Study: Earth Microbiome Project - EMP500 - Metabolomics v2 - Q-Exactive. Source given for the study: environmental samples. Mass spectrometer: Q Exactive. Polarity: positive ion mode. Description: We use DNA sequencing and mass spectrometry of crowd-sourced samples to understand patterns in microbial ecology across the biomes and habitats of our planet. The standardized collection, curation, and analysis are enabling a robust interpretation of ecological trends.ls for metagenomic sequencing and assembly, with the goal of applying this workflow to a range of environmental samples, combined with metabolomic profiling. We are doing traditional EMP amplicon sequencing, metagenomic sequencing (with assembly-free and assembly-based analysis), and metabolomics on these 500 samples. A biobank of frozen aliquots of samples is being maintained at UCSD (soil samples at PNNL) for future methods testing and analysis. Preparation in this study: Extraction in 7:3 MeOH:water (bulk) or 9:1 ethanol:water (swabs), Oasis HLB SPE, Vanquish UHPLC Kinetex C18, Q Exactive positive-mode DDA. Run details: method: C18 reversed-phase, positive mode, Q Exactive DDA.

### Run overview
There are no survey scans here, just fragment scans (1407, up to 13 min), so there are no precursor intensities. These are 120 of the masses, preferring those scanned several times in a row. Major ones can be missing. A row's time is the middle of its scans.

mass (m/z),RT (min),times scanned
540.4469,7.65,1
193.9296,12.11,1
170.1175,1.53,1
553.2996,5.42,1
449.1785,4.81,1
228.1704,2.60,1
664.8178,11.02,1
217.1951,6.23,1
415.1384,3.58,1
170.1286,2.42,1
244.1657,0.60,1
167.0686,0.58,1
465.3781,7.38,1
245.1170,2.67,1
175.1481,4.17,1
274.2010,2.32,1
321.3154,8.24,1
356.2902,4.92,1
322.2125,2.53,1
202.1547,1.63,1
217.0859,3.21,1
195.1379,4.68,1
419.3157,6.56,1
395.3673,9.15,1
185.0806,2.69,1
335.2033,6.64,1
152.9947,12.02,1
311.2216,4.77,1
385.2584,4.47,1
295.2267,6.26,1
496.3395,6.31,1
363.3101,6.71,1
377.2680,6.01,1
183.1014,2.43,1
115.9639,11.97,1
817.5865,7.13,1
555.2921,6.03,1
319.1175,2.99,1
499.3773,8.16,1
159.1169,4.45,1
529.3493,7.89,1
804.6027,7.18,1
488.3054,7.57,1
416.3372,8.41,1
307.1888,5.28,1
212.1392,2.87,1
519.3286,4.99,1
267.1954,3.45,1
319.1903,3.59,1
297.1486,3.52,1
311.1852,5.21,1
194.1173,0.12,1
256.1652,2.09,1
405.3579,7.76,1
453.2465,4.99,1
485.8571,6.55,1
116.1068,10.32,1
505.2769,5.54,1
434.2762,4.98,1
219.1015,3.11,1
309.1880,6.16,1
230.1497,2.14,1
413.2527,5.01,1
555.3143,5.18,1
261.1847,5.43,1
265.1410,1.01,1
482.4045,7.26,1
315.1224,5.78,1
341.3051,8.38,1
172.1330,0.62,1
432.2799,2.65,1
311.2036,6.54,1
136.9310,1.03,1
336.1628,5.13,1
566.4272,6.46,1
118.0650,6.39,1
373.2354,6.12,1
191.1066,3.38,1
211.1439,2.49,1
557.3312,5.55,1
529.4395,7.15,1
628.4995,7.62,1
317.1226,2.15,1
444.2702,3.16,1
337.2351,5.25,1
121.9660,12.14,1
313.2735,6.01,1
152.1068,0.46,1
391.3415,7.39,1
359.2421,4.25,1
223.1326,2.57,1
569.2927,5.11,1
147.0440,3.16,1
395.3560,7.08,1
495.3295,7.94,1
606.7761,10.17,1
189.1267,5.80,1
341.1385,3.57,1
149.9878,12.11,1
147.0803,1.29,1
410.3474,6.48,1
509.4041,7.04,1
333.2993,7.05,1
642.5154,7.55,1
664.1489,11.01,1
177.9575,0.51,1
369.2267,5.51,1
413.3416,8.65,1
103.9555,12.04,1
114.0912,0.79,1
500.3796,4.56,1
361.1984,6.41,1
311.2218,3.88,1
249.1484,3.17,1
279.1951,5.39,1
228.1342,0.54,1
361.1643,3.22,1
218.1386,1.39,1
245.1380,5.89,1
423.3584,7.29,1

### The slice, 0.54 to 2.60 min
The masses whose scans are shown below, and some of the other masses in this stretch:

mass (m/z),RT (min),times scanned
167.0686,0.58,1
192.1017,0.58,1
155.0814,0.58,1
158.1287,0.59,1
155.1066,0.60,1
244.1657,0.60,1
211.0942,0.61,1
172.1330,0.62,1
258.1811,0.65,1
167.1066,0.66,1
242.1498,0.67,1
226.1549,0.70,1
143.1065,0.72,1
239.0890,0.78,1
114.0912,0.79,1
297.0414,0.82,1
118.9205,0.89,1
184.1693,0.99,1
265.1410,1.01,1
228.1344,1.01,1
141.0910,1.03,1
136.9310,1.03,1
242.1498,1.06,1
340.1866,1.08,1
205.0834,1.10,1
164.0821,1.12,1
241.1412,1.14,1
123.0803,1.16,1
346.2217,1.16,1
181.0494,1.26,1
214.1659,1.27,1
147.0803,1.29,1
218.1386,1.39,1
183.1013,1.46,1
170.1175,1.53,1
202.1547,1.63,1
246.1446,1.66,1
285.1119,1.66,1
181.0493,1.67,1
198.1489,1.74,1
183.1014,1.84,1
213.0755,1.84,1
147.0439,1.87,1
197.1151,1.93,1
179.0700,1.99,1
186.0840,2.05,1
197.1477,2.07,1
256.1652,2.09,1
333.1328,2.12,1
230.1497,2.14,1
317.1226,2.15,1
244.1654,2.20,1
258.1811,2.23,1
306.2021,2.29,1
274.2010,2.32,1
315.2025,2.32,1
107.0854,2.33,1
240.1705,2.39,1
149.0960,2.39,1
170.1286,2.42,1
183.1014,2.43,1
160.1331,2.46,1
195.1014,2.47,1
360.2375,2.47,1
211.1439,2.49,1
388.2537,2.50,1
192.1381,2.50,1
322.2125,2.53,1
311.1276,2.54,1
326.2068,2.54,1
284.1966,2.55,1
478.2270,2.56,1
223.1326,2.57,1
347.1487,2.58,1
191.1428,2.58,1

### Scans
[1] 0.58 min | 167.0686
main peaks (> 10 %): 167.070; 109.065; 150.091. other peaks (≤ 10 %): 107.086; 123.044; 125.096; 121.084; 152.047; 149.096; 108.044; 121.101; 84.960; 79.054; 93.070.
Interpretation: Small ions: 123.044 C7H7O2+, 109.065 C7H9O+, 108.044 C6H6NO+, 107.086 C8H11+, 93.070 C7H9+, 79.054 C6H7+.

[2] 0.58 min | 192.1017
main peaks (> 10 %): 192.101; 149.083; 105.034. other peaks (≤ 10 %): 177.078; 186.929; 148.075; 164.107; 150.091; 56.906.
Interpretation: The ion is C11H14NO2+. Confidence 1.00.
Assigned peaks:
  105.034 = C7H5O+ (loss of C4H9NO)
  148.075 = C9H10NO+ (loss of C2H4O)
  149.083 = C9H11NO+•
  150.091 = C9H12NO+ (loss of C2H2O)
  164.107 = C10H14NO+ (loss of CO)
  177.078 = C10H11NO2+•
  192.101 = C11H14NO2+ precursor

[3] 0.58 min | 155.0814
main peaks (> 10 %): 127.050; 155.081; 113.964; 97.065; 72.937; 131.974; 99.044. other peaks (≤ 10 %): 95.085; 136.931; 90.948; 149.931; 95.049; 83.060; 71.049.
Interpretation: Likely formula C7H10N2O2 ([M+H]+, ion C7H11N2O2+). Confidence 0.95.
Assigned peaks:
  83.060 = C4H7N2+ (loss of C3H4O2)
  95.049 = C6H7O+ (loss of CH4N2O)
  97.065 = C6H9O+ (loss of CH2N2O)
  99.044 = C5H7O2+ (loss of C2H4N2)
  127.050 = C5H7N2O2+ (loss of C2H4)
  155.081 = C7H11N2O2+ precursor
Candidates for C7H10N2O2 [M+H]+, with the chance of each:
  O4-Ethyl-thymine, CCOc1[nH]c(=O)ncc1C 14%
  something else 86%

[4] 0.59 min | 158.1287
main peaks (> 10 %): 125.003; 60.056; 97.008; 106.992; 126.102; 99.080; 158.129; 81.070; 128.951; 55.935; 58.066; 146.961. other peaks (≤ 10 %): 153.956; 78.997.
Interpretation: Best ion formula, uncertain: C7H16N3O+.

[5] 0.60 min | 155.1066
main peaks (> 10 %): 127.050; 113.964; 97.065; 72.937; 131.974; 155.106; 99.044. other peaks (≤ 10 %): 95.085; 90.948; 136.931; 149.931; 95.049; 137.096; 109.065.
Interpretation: Likely formula C9H14O2 ([M+H]+, ion C9H15O2+). Some main peaks are unassigned, so the spectrum may be mixed.

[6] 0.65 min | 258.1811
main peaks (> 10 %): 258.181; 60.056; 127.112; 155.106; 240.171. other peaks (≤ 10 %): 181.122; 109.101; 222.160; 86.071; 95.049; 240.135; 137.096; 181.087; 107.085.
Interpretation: Best ion formula, uncertain: C12H24N3O3+. Confidence 0.51.
Assigned peaks:
  86.071 = C3H8N3+ (loss of C9H16O3)
  95.049 = C6H7O+ (loss of C6H17N3O2)
  107.085 = C8H11+ (loss of C4H13N3O3)
  109.101 = C8H13+ (loss of C4H11N3O3)
  127.112 = C8H15O+ (loss of C4H9N3O2)
  137.096 = C9H13O+ (loss of C3H11N3O2)
  155.106 = C9H15O2+ (loss of C3H9N3O)
  181.122 = C11H17O2+ (loss of CH7N3O)
  222.160 = C12H20N3O+ (loss of 2 H2O)
  240.171 = C12H22N3O2+ (loss of H2O)
  258.181 = C12H24N3O3+ precursor

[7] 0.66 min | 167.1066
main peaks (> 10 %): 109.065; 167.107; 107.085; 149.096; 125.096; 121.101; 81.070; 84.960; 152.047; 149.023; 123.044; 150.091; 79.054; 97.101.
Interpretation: The ion is C10H15O2+. Confidence 1.00.
Assigned peaks:
  79.054 = C6H7+ (loss of C4H8O2)
  81.070 = C6H9+ (loss of C4H6O2)
  97.101 = C7H13+ (loss of C3H2O2)
  107.085 = C8H11+ (loss of C2H4O2)
  109.065 = C7H9O+ (loss of C3H6O)
  121.101 = C9H13+ (loss of CH2O2)
  123.044 = C7H7O2+ (loss of C3H8)
  125.096 = C8H13O+ (loss of C2H2O)
  149.096 = C10H13O+ (loss of H2O)
  167.107 = C10H15O2+ precursor

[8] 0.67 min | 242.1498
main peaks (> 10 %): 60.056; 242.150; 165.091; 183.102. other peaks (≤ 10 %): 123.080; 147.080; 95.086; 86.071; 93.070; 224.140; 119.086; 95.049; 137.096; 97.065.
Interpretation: Likely formula C11H19N3O3 ([M+H]+, ion C11H20N3O3+). Confidence 0.75.
Assigned peaks:
  123.080 = C8H11O+ (loss of C3H9N3O2)
  147.080 = C10H11O+
  165.091 = C10H13O2+ (loss of CH7N3O)
  183.102 = C10H15O3+ (loss of CH5N3)
  242.150 = C11H20N3O3+ precursor

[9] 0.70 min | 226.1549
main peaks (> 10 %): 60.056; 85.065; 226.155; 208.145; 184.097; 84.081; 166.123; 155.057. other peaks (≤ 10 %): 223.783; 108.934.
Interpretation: Likely formula C11H19N3O2 ([M+H]+, ion C11H20N3O2+). Confidence 0.85.
Assigned peaks:
  84.081 = C5H10N+ (loss of C6H10N2O2)
  85.065 = C5H9O+ (loss of C6H11N3O)
  166.123 = C10H16NO+ (loss of CH4N2O)
  208.145 = C11H18N3O+ (loss of H2O)
  226.155 = C11H20N3O2+ precursor
Candidates for C11H19N3O2 [M+H]+, with the chance of each:
  C=CCCC(=O)NC(=N)NC(=O)CC(C)C 50%
  something else 50%

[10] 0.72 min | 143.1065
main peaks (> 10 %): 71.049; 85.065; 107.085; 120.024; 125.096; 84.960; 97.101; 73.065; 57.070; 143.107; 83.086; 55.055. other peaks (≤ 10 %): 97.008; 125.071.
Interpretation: The ion is C8H15O2+. Confidence 1.00.
Assigned peaks:
  55.055 = C4H7+ (loss of C4H8O2)
  57.070 = C4H9+ (loss of C4H6O2)
  71.049 = C4H7O+ (loss of C4H8O)
  73.065 = C4H9O+ (loss of C4H6O)
  83.086 = C6H11+ (loss of C2H4O2)
  85.065 = C5H9O+ (loss of C3H6O)
  97.101 = C7H13+ (loss of CH2O2)
  107.085 = C8H11+ (loss of 2 H2O)
  125.096 = C8H13O+ (loss of H2O)
  143.107 = C8H15O2+ precursor

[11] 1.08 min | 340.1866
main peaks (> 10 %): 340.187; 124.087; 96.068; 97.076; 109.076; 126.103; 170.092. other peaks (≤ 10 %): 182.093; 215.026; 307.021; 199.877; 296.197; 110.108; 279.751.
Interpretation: Likely formula C16H25N3O5 ([M+H]+, ion C16H26N3O5+). Confidence 0.88.
Assigned peaks:
  97.076 = C5H9N2+
  109.076 = C6H9N2+
  124.087 = C6H10N3+
  126.103 = C6H12N3+
  170.092 = C7H12N3O2+ (loss of C9H14O3)
  182.093 = C8H12N3O2+ (loss of C8H14O3)
  296.197 = C15H26N3O3+ (loss of CO2)
  340.187 = C16H26N3O5+ precursor
Candidates for C16H25N3O5 [M+H]+, with the chance of each:
  Cn1cncc1CC(NC(=O)CCCCCCCC(=O)O)C(=O)O (in silico) 11%
  something else 89%

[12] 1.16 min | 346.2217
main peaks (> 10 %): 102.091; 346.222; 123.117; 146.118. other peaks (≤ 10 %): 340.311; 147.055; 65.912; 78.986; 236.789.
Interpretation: Best ion formula, uncertain: C17H32NO6+. Confidence 0.51.
Assigned peaks:
  102.091 = C5H12NO+
  123.117 = C9H15+
  146.118 = C7H16NO2+
  346.222 = C17H32NO6+ precursor

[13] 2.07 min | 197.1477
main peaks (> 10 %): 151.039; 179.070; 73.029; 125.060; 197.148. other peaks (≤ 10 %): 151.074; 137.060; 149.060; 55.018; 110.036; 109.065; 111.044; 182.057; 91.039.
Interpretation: Not annotated.

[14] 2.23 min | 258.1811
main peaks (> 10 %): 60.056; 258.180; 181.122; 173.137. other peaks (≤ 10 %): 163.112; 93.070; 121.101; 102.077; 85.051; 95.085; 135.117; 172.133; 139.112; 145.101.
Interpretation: Best ion formula, uncertain: C12H24N3O3+. This ion alone may not settle the call. Confidence 0.88.
Assigned peaks:
  93.070 = C7H9+ (loss of C5H15N3O3)
  95.085 = C7H11+ (loss of C5H13N3O3)
  121.101 = C9H13+ (loss of C3H11N3O3)
  135.117 = C10H15+ (loss of C2H9N3O3)
  163.112 = C11H15O+
  181.122 = C11H17O2+ (loss of CH7N3O)
  258.180 = C12H24N3O3+ precursor

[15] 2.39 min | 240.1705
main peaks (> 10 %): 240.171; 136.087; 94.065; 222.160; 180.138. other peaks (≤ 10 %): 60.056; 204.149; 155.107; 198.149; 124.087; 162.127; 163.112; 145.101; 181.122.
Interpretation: The ion is C12H22N3O2+. Confidence 0.97.
Assigned peaks:
  94.065 = C6H8N+ (loss of C6H14N2O2)
  124.087 = C6H10N3+ (loss of C6H12O2)
  136.087 = C7H10N3+ (loss of C5H12O2)
  145.101 = C11H13+
  155.107 = C9H15O2+ (loss of C3H7N3)
  162.127 = C11H16N+ (loss of CH6N2O2)
  163.112 = C11H15O+ (loss of CH7N3O)
  180.138 = C11H18NO+ (loss of CH4N2O)
  181.122 = C11H17O2+ (loss of CH5N3)
  198.149 = C11H20NO2+ (loss of CH2N2)
  204.149 = C12H18N3+ (loss of 2 H2O)
  222.160 = C12H20N3O+ (loss of H2O)
  240.171 = C12H22N3O2+ precursor

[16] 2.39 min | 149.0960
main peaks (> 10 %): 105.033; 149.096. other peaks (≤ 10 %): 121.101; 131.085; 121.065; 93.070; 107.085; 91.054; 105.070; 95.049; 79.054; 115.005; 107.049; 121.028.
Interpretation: The ion is C10H13O+. Confidence 1.00.
Assigned peaks:
  91.054 = C7H7+ (loss of C3H6O)
  93.070 = C7H9+ (loss of C3H4O)
  95.049 = C6H7O+ (loss of C4H6)
  105.033 = C7H5O+ (loss of C3H8)
  105.070 = C8H9+ (loss of C2H4O)
  107.085 = C8H11+ (loss of C2H2O)
  121.065 = C8H9O+ (loss of C2H4)
  121.101 = C9H13+ (loss of CO)
  131.085 = C10H11+ (loss of H2O)
  149.096 = C10H13O+ precursor

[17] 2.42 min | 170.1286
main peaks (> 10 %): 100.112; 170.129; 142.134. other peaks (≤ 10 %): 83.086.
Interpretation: Likely formula C8H15N3O ([M+H]+, ion C8H16N3O+). Confidence 0.99.
Assigned peaks:
  100.112 = C6H14N+ (loss of C2H2N2O)
  142.134 = C7H16N3+ (loss of CO)
  170.129 = C8H16N3O+ precursor
Candidates for C8H15N3O [M+H]+, with the chance of each:
  2-amino-4-pentyl-1,4-dihydroimidazol-5-one, CCCCCC1N=C(N)NC1=O 49%
  2-amino-4-methyl-4-(2-methylpropyl)-1H-imidazol-5-one, CC(C)CC1(C)N=C(N)NC1=O 4%
  something else 47%

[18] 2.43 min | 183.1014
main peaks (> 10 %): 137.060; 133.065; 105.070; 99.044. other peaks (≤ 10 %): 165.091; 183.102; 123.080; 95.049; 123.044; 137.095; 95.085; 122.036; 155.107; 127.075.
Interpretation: The ion is C10H15O3+. Confidence 1.00.
Assigned peaks:
  99.044 = C5H7O2+ (loss of C5H8O)
  105.070 = C8H9+ (loss of C2H6O3)
  123.080 = C8H11O+ (loss of C2H4O2)
  133.065 = C9H9O+
  137.060 = C8H9O2+ (loss of C2H6O)
  165.091 = C10H13O2+ (loss of H2O)
  183.102 = C10H15O3+ precursor

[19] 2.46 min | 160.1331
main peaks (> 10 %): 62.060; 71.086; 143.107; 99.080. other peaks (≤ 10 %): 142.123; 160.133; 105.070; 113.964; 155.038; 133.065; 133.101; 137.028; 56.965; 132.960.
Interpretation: The ion is C8H18NO2+. Confidence 1.00.
Assigned peaks:
  62.060 = C2H8NO+ (loss of C6H10O)
  71.086 = C5H11+ (loss of C3H7NO2)
  99.080 = C6H11O+ (loss of C2H7NO)
  142.123 = C8H16NO+ (loss of H2O)
  143.107 = C8H15O2+ (loss of NH3)
  160.133 = C8H18NO2+ precursor

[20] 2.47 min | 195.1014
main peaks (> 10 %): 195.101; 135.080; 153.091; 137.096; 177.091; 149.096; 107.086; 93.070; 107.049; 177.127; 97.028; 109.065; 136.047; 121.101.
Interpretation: The ion is C11H15O3+. Confidence 1.00.
Assigned peaks:
  93.070 = C7H9+ (loss of C4H6O3)
  97.028 = C5H5O2+ (loss of C6H10O)
  107.049 = C7H7O+ (loss of C4H8O2)
  107.086 = C8H11+ (loss of C3H4O3)
  109.065 = C7H9O+ (loss of C4H6O2)
  121.101 = C9H13+ (loss of C2H2O3)
  135.080 = C9H11O+ (loss of C2H4O2)
  137.096 = C9H13O+ (loss of C2H2O2)
  149.096 = C10H13O+ (loss of CH2O2)
  153.091 = C9H13O2+ (loss of C2H2O)
  177.091 = C11H13O2+ (loss of H2O)
  195.101 = C11H15O3+ precursor

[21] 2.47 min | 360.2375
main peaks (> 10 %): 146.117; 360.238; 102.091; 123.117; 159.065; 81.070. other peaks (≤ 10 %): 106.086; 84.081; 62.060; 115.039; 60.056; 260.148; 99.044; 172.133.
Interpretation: Likely formula C18H33NO6 ([M+H]+, ion C18H34NO6+). Confidence 0.99.
Assigned peaks:
  62.060 = C2H8NO+
  81.070 = C6H9+
  84.081 = C5H10N+
  99.044 = C5H7O2+
  102.091 = C5H12NO+
  106.086 = C4H12NO2+
  115.039 = C5H7O3+
  123.117 = C9H15+
  146.117 = C7H16NO2+
  159.065 = C7H11O4+
  260.148 = C12H22NO5+ (loss of C6H12O)
  360.238 = C18H34NO6+ precursor
Candidates for C18H33NO6 [M+H]+, with the chance of each:
  COC(=O)CCC(=O)OC1CC(C)(C)N(OCC(C)(C)O)C(C)(C)C1 4%
  CC(C)(O)CON1C(C)(C)CC(OC(=O)CCCC(=O)O)CC1(C)C 3%
  CC1(C)CC(O)CC(C)(C)N1CCOCCOC(=O)CCCC(=O)O (in silico) 3%
  something else 90%

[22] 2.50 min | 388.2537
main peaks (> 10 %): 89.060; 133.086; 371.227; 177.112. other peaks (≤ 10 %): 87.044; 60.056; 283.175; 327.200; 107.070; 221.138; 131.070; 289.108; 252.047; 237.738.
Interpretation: Octaethylene glycol, OCCOCCOCCOCCOCCOCCOCCOCCO; C16H34O9, [M+NH4]+. No standard was run. Confidence 0.90.
Assigned peaks:
  87.044 = C4H7O2+
  89.060 = C4H9O2+ (*CCOCCO)
  133.086 = C6H13O3+ (*CCOCCOCCO)
  177.112 = C8H17O4+ (*CCOCCOCCOCCO)
  371.227 = C16H35O9+ (loss of NH3)
Candidates for C16H34O9 [M+NH4]+, with the chance of each:
  Octaethylene glycol, OCCOCCOCCOCCOCCOCCOCCOCCO 90%
  something else 10%

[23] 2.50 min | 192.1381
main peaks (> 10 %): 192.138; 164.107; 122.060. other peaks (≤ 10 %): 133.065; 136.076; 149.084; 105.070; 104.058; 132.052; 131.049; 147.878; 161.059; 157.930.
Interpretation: Likely formula C12H17NO ([M+H]+, ion C12H18NO+). Confidence 0.80.
Assigned peaks:
  105.070 = C8H9+ (loss of C4H9NO)
  122.060 = C7H8NO+ (loss of C5H10)
  133.065 = C9H9O+ (loss of C3H9N)
  136.076 = C8H10NO+ (loss of C4H8)
  164.107 = C10H14NO+ (loss of C2H4)
  192.138 = C12H18NO+ precursor

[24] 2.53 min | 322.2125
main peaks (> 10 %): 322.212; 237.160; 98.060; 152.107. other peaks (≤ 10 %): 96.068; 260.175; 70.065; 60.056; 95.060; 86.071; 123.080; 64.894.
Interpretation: Likely formula C17H27N3O3 ([M+H]+, ion C17H28N3O3+). Confidence 0.72.
Assigned peaks:
  70.065 = C4H8N+
  95.060 = C5H7N2+
  98.060 = C5H8NO+
  152.107 = C9H14NO+ (loss of C8H14N2O2)
  237.160 = C13H21N2O2+ (loss of C4H7NO)
  260.175 = C15H22N3O+ (loss of C2H6O2)
  322.212 = C17H28N3O3+ precursor

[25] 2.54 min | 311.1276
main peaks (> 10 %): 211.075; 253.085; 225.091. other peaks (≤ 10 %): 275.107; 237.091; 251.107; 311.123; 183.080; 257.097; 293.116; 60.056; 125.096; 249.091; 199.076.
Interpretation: The ion is C19H19O4+. Confidence 1.00.
Assigned peaks:
  183.080 = C13H11O+ (loss of C6H8O3)
  211.075 = C14H11O2+ (loss of C5H8O2)
  225.091 = C15H13O2+ (loss of C4H6O2)
  237.091 = C16H13O2+ (loss of C3H6O2)
  251.107 = C17H15O2+ (loss of C2H4O2)
  253.085 = C16H13O3+ (loss of C3H6O)
  275.107 = C19H15O2+ (loss of 2 H2O)

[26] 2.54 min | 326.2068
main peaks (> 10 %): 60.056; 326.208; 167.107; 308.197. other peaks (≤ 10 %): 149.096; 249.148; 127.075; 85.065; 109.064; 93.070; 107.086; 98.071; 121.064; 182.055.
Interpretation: Best ion formula, uncertain: C16H28N3O4+. Confidence 0.51.
Assigned peaks:
  85.065 = C5H9O+
  109.064 = C7H9O+
  127.075 = C7H11O2+ (loss of C9H17N3O2)
  149.096 = C10H13O+ (loss of C6H15N3O3)
  167.107 = C10H15O2+ (loss of C6H13N3O2)
  249.148 = C15H21O3+ (loss of CH7N3O)
  308.197 = C16H26N3O3+ (loss of H2O)
  326.208 = C16H28N3O4+ precursor

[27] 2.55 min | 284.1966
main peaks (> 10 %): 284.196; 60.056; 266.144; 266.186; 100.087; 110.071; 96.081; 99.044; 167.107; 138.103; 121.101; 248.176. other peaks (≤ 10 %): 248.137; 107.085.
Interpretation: Best ion formula, uncertain: C14H26N3O3+. This ion alone may not settle the call. Confidence 0.65.
Assigned peaks:
  96.081 = C6H10N+ (loss of C8H16N2O3)
  99.044 = C5H7O2+ (loss of C9H19N3O)
  100.087 = C4H10N3+ (loss of C10H16O3)
  107.085 = C8H11+ (loss of C6H15N3O3)
  110.071 = C5H8N3+ (loss of C9H18O3)
  121.101 = C9H13+ (loss of C5H13N3O3)
  138.103 = C7H12N3+ (loss of C7H14O3)
  167.107 = C10H15O2+ (loss of C4H11N3O)
  248.176 = C14H22N3O+ (loss of 2 H2O)
  266.186 = C14H24N3O2+ (loss of H2O)
  284.196 = C14H26N3O3+ precursor

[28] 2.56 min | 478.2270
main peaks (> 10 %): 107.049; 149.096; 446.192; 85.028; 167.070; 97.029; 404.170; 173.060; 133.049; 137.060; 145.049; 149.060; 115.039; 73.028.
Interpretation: Tentative: 4-(4-Hydroxyphenyl)-2-butanyl 6-O-[(4xi)-alpha-L-threo-pentofuranosyl]-beta-D-glucopyranoside (C21H32O11, [M+NH4]+), O1C(CO)C(O)C(O)C1OCC1OC(OC(C)CCc2ccc(O)cc2)C(O)C(O)C1O, or a close isomer.
Assigned peaks:
  73.028 = C3H5O2+
  85.028 = C4H5O2+
  97.029 = C5H5O2+
  107.049 = C7H7O+
  115.039 = C5H7O3+
  133.049 = C5H9O4+
  145.049 = C6H9O4+
  149.060 = C9H9O2+
  149.096 = C10H13O+
  173.060 = C11H9O2+

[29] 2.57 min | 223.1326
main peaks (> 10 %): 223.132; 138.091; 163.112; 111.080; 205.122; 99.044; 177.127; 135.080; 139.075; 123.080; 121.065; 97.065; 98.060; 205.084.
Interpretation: The ion is C13H19O3+. Confidence 0.98.
Assigned peaks:
  97.065 = C6H9O+ (loss of C7H10O2)
  99.044 = C5H7O2+ (loss of C8H12O)
  111.080 = C7H11O+ (loss of C6H8O2)
  121.065 = C8H9O+ (loss of C5H10O2)
  123.080 = C8H11O+ (loss of C5H8O2)
  135.080 = C9H11O+ (loss of C4H8O2)
  139.075 = C8H11O2+ (loss of C5H8O)
  163.112 = C11H15O+ (loss of C2H4O2)
  177.127 = C12H17O+ (loss of CH2O2)
  205.122 = C13H17O2+ (loss of H2O)
  223.132 = C13H19O3+ precursor
Candidates for C13H18O3 [M+H]+, with the chance of each:
  CC(=O)C=CC12OC1(C)C(=O)CCC2(C)C 14%
  something else 86%

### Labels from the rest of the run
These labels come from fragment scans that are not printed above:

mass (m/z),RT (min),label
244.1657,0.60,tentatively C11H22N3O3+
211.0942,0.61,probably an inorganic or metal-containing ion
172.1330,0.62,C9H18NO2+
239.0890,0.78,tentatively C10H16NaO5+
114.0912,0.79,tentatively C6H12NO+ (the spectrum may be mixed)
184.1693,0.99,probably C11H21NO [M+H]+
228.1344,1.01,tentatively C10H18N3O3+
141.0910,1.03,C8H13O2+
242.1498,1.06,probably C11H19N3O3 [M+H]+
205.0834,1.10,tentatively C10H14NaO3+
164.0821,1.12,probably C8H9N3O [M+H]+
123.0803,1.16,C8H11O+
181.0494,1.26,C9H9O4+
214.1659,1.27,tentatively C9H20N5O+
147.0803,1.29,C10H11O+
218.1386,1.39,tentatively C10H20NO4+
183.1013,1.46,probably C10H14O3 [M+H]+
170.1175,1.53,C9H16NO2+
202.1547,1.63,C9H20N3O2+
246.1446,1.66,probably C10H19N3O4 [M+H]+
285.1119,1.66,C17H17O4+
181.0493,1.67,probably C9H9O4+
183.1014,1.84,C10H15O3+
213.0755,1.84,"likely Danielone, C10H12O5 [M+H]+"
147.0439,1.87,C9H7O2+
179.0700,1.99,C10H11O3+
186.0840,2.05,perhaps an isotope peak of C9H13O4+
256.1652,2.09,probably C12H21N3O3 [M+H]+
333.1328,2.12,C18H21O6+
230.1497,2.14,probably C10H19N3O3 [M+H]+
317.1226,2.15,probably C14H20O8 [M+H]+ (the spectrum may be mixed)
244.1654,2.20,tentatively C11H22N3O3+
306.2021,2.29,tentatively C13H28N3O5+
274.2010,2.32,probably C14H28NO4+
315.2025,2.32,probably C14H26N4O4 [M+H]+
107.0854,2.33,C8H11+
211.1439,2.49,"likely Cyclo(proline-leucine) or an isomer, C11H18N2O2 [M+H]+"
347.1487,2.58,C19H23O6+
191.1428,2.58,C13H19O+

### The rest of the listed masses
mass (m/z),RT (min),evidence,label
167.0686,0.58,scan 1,unassigned
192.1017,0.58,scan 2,C11H14NO2+
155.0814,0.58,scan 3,probably C7H10N2O2 [M+H]+
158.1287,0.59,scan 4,tentatively C7H16N3O+
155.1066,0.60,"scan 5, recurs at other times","probably C9H14O2 [M+H]+ (the spectrum may be mixed) (perhaps background, or a peak's tail)"
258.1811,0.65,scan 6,tentatively C12H24N3O3+
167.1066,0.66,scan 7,C10H15O2+
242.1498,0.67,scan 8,probably C11H19N3O3 [M+H]+
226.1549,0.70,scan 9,probably C11H19N3O2 [M+H]+
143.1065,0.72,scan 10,C8H15O2+
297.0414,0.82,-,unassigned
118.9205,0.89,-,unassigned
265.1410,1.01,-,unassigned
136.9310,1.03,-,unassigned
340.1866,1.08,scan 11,probably C16H25N3O5 [M+H]+
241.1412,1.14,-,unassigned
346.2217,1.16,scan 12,tentatively C17H32NO6+
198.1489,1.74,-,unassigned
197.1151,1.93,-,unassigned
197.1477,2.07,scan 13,unassigned
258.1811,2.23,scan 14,tentatively C12H24N3O3+
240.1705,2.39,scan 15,C12H22N3O2+
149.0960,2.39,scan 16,C10H13O+
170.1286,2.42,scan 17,probably C8H15N3O [M+H]+
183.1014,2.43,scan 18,C10H15O3+
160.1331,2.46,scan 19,C8H18NO2+
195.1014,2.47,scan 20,C11H15O3+
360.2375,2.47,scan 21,probably C18H33NO6 [M+H]+
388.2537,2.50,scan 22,"Octaethylene glycol, C16H34O9 [M+NH4]+, usually a lab contaminant"
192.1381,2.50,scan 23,probably C12H17NO [M+H]+
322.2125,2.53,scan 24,probably C17H27N3O3 [M+H]+
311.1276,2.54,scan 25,C19H19O4+
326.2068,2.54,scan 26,tentatively C16H28N3O4+
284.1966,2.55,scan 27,tentatively C14H26N3O3+
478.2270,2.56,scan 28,"tentatively 4-(4-Hydroxyphenyl)-2-butanyl 6-O-[(4xi)-alpha-L-threo-pentofuranosyl]-beta-D-glucopyranoside or an isomer, C21H32O11 [M+NH4]+"
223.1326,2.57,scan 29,C13H19O3+